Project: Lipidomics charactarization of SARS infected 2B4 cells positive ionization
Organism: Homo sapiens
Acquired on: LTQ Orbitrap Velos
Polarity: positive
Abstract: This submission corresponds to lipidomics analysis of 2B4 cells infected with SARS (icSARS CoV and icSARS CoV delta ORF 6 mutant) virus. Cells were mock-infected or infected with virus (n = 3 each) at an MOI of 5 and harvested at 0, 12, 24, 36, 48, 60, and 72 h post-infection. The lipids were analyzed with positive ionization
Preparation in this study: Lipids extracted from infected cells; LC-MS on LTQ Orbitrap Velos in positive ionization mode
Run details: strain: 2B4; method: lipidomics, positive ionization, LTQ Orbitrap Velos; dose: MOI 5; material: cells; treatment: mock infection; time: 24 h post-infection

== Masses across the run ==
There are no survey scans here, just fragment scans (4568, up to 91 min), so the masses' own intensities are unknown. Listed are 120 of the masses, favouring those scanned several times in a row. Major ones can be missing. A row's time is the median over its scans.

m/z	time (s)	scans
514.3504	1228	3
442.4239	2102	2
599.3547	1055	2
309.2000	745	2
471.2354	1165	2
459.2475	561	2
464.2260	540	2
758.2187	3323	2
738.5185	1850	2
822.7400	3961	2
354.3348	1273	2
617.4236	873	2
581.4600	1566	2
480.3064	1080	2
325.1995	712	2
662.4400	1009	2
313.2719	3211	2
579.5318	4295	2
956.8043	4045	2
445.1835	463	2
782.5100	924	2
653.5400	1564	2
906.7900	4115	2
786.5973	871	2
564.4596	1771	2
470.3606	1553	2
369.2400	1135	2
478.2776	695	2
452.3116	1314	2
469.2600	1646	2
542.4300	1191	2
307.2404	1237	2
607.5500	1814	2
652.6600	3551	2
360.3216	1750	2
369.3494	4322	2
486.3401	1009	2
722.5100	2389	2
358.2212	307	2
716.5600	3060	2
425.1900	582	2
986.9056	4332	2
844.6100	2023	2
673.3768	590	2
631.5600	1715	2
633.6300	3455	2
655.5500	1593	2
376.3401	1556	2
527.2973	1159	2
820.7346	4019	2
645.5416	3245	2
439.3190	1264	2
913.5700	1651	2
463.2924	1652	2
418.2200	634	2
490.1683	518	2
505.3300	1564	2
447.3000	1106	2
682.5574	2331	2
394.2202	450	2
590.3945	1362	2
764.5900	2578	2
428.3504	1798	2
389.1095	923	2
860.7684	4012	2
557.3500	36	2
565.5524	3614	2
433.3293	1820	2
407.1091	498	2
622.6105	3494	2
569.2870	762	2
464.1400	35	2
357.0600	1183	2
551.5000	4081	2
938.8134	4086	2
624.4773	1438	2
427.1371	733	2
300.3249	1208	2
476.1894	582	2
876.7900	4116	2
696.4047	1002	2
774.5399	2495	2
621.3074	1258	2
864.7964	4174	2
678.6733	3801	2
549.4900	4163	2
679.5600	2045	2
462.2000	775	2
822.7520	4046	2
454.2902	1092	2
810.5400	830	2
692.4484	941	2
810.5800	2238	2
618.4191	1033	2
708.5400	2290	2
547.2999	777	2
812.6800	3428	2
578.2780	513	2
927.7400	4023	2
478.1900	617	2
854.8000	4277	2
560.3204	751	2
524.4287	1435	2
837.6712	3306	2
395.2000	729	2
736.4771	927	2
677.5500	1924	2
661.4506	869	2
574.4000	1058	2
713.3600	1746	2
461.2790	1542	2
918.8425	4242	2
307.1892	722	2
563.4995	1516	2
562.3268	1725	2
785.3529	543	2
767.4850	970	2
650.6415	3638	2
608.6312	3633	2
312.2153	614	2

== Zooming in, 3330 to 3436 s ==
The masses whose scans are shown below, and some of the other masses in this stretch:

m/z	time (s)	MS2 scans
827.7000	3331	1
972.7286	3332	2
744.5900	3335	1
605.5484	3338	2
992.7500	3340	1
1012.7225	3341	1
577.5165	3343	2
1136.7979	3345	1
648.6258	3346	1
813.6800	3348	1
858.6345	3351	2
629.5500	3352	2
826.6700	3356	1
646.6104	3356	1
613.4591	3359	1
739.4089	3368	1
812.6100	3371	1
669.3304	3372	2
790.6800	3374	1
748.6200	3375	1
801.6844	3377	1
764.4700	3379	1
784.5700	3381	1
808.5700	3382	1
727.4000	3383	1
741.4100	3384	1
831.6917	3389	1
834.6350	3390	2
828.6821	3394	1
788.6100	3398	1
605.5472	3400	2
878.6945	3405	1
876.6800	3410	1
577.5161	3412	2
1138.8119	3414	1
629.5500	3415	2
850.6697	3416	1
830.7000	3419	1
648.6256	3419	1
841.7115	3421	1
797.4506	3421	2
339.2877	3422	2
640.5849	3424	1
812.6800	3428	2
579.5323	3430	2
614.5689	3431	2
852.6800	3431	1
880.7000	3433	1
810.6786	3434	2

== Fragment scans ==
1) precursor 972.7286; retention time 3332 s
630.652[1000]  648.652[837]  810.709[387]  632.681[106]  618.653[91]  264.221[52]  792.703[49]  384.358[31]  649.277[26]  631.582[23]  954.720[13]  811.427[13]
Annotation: C54H102NO13+; most likely C54H101NO13 as [M+H]+. No structure assigned. A better scan would help confirm this. Estimated probability 0.92.

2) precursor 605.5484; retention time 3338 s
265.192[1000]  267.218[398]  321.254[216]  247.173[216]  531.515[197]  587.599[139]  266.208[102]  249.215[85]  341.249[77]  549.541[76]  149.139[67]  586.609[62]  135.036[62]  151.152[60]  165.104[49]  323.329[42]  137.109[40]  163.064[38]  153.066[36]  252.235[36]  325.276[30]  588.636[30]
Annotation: Ion formula C39H73O4+; adduct and structure open. A better scan would help confirm this.

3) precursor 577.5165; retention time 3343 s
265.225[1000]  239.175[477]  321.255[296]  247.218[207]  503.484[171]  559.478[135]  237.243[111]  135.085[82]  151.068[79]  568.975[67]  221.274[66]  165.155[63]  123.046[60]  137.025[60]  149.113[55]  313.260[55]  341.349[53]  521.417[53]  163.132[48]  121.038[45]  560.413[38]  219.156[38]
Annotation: Ion formula C37H69O4+; adduct and structure open. A better scan would help confirm this. Much of the strong signal is not assigned to this ion.

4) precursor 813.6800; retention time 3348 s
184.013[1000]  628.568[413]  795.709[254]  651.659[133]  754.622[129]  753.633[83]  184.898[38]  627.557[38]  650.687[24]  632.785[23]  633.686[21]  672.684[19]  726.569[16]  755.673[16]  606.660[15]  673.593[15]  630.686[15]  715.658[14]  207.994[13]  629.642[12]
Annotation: A weak lead: SM 42:2;O2, C47H93N2O6P, [M+H]+. Estimated probability 0.62.

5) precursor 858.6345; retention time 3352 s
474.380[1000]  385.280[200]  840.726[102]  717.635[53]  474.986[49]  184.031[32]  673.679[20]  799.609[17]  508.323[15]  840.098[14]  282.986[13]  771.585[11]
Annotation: Ion formula C51H89NO7P+; adduct and structure open. A better scan would help confirm this. Estimated probability 0.96.

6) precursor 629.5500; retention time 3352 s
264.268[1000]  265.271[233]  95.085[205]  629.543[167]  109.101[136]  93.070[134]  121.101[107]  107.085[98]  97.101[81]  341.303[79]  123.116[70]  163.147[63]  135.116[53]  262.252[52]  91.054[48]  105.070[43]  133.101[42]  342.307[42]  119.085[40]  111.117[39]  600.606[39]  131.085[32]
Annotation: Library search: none. No formula scored well. By mass alone: 121.101 C9H13+, 109.101 C8H13+, 107.085 C8H11+, 95.085 C7H11+, 93.070 C7H9+.

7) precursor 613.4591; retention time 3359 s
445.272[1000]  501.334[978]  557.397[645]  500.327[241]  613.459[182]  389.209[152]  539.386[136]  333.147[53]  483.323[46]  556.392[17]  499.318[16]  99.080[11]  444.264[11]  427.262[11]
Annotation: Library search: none. Formula candidates: C42H61O3+, score 0.78. The first would be C42H60O3 as [M+H]+. Neutral losses: C4H8 to 557.397.

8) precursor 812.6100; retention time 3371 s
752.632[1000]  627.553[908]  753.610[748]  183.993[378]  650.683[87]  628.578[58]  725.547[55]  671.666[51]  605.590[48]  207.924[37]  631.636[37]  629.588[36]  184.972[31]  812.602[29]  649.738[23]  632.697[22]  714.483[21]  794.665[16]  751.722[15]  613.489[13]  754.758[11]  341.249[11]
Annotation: Best ion formula, uncertain: C44H88NNaO8P+.

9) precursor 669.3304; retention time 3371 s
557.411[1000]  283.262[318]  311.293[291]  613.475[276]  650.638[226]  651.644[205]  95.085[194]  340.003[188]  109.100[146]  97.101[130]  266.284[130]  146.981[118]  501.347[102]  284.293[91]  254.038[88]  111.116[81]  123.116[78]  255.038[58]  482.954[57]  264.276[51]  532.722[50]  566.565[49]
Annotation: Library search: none. No formula scored well. By mass alone: 123.116 C9H15+, 111.116 C8H15+, 109.100 C8H13+, 97.101 C7H13+, 95.085 C7H11+.

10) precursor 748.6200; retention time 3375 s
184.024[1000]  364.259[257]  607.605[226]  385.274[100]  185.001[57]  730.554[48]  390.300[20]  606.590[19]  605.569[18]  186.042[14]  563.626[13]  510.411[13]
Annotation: Best ion formula, uncertain: C42H87NO7P+. A better scan would help confirm this.

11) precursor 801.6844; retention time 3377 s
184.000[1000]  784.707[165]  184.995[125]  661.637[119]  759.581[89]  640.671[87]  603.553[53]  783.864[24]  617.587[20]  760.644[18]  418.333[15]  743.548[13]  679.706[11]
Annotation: Likely the lipid SM 41:1;O2 (C46H93N2O6P, [M+H]+). A better scan would help confirm this. Estimated probability 0.70.

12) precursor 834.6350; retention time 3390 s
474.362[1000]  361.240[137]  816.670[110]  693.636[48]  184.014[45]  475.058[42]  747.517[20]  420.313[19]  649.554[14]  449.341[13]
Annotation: Ion formula C49H89NO7P+; adduct and structure open. Estimated probability 0.91. Class: Glycerophospholipids. A better scan would help confirm this.

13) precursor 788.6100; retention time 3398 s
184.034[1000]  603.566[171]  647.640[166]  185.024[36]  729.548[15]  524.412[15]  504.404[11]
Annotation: Best ion formula, uncertain: C44H87NO8P+. A better scan would help confirm this.

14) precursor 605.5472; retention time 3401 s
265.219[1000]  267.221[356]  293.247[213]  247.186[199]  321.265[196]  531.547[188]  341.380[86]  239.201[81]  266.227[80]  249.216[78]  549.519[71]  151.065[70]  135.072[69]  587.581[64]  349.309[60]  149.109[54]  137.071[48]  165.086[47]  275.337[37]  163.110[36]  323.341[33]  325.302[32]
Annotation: Ion formula C39H73O4+; adduct and structure open. A better scan would help confirm this.

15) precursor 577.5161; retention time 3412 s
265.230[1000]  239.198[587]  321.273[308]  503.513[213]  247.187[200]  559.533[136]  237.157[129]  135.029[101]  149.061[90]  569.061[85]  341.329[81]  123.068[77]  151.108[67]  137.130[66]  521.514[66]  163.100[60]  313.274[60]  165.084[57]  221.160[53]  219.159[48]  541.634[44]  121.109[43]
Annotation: Ion formula C37H69O4+; adduct and structure open. A better scan would help confirm this.

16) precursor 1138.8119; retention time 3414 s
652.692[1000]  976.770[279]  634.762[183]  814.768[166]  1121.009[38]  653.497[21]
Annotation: Best ion formula, uncertain: C60H116NO18+. A better scan would help confirm this. Estimated probability 0.70.

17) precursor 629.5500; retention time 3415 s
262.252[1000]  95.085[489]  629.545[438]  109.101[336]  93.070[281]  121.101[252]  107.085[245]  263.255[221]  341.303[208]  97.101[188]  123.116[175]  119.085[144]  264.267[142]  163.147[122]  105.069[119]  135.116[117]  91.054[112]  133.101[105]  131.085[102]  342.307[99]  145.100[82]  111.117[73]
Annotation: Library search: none. No formula scored well. By mass alone: 121.101 C9H13+, 109.101 C8H13+, 107.085 C8H11+, 95.085 C7H11+, 93.070 C7H9+.

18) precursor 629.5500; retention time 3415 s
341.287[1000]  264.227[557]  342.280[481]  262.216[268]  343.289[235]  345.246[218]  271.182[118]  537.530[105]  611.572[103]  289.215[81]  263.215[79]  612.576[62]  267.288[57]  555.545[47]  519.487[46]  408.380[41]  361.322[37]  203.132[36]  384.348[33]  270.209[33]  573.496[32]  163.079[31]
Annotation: Best ion formula, uncertain: C41H73O4+. The call may need more than this one scan.

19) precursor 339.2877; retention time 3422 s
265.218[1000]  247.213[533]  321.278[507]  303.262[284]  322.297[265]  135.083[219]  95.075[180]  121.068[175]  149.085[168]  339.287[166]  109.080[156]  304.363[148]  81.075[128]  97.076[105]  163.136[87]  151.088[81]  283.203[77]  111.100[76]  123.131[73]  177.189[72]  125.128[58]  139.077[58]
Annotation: Best ion formula, uncertain: C21H39O3+. Much of the strong signal is not assigned to this ion.

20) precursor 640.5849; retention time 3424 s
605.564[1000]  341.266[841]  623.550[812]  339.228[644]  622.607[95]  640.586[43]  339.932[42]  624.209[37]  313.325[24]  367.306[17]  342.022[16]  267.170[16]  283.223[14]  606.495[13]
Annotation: Best ion formula, uncertain: C39H78NO5+. A better scan would help confirm this.

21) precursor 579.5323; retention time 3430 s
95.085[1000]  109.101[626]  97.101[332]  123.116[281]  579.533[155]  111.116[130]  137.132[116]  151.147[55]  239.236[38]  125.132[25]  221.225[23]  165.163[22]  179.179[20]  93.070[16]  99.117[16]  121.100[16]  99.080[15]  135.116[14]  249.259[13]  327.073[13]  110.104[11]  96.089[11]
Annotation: Best ion formula, uncertain: C37H71O4+.

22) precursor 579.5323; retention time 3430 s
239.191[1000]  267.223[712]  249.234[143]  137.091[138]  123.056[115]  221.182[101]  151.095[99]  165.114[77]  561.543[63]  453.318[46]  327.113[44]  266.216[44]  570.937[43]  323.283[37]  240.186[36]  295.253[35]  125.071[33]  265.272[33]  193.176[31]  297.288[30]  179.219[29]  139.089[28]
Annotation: Ion formula C37H71O4+; adduct and structure open. A better scan would help confirm this.

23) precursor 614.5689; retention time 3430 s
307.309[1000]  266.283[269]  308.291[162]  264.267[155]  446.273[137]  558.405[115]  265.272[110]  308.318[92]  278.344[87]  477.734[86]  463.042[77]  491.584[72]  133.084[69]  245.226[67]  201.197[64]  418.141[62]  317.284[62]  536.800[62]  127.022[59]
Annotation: Best ion formula, uncertain: C37H76NO5+. A better scan would help confirm this.

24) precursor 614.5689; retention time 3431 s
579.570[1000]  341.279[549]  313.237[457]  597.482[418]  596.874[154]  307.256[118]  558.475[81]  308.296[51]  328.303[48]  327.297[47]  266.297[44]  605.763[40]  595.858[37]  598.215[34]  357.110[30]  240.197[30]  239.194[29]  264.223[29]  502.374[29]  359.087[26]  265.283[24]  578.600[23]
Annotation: Best ion formula, uncertain: C37H76NO5+. A better scan would help confirm this.

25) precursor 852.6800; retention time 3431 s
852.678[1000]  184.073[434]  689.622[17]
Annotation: C50H95NO7P+; most likely C50H94NO7P as [M+H]+. No structure assigned. A better scan would help confirm this. Estimated probability 0.77.

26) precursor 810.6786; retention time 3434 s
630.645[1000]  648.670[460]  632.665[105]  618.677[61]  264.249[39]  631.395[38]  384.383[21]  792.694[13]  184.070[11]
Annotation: Ion formula C48H92NO8+; adduct and structure open. A better scan would help confirm this.

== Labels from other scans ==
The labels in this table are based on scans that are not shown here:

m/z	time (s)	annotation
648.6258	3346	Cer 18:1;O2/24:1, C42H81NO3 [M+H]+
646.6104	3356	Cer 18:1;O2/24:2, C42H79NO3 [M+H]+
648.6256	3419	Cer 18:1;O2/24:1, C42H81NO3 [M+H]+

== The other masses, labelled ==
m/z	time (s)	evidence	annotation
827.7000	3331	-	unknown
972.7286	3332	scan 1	probably C54H101NO13 [M+H]+
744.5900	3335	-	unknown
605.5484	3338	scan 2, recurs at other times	probably C39H73O4+ (perhaps background, or a peak's tail)
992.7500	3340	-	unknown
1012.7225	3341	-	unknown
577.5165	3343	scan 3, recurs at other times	probably C37H69O4+ (the spectrum may be mixed) (perhaps background, or a peak's tail)
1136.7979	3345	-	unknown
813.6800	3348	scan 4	tentatively SM 42:2;O2, C47H93N2O6P [M+H]+
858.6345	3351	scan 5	probably C51H89NO7P+
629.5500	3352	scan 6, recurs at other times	unknown (perhaps background, or a peak's tail)
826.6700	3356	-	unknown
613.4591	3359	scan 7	unknown
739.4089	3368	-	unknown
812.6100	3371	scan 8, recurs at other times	tentatively C44H88NNaO8P+ (perhaps background, or a peak's tail)
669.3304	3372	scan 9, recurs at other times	unknown (perhaps background, or a peak's tail)
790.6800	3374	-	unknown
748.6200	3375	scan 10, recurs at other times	tentatively C42H87NO7P+ (perhaps background, or a peak's tail)
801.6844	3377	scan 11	likely SM 41:1;O2, C46H93N2O6P [M+H]+
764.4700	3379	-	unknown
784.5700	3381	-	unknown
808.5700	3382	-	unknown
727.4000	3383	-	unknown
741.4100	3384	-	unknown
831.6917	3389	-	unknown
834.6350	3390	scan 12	probably C49H89NO7P+
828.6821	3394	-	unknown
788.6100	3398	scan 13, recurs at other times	tentatively C44H87NO8P+ (perhaps background, or a peak's tail)
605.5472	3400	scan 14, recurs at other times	probably C39H73O4+ (perhaps background, or a peak's tail)
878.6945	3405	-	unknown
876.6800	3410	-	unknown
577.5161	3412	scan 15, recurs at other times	probably C37H69O4+ (perhaps background, or a peak's tail)
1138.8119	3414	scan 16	tentatively C60H116NO18+
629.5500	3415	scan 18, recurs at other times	tentatively C41H73O4+ (perhaps background, or a peak's tail)
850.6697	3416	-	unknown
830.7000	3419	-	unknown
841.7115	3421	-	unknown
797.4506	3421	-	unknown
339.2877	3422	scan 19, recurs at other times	tentatively C21H39O3+ (the spectrum may be mixed) (perhaps background, or a peak's tail)
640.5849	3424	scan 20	tentatively C39H78NO5+
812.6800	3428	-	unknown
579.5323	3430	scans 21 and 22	tentatively C37H71O4+
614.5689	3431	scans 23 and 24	tentatively C37H76NO5+
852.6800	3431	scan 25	probably C50H94NO7P [M+H]+
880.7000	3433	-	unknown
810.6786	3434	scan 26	probably C48H92NO8+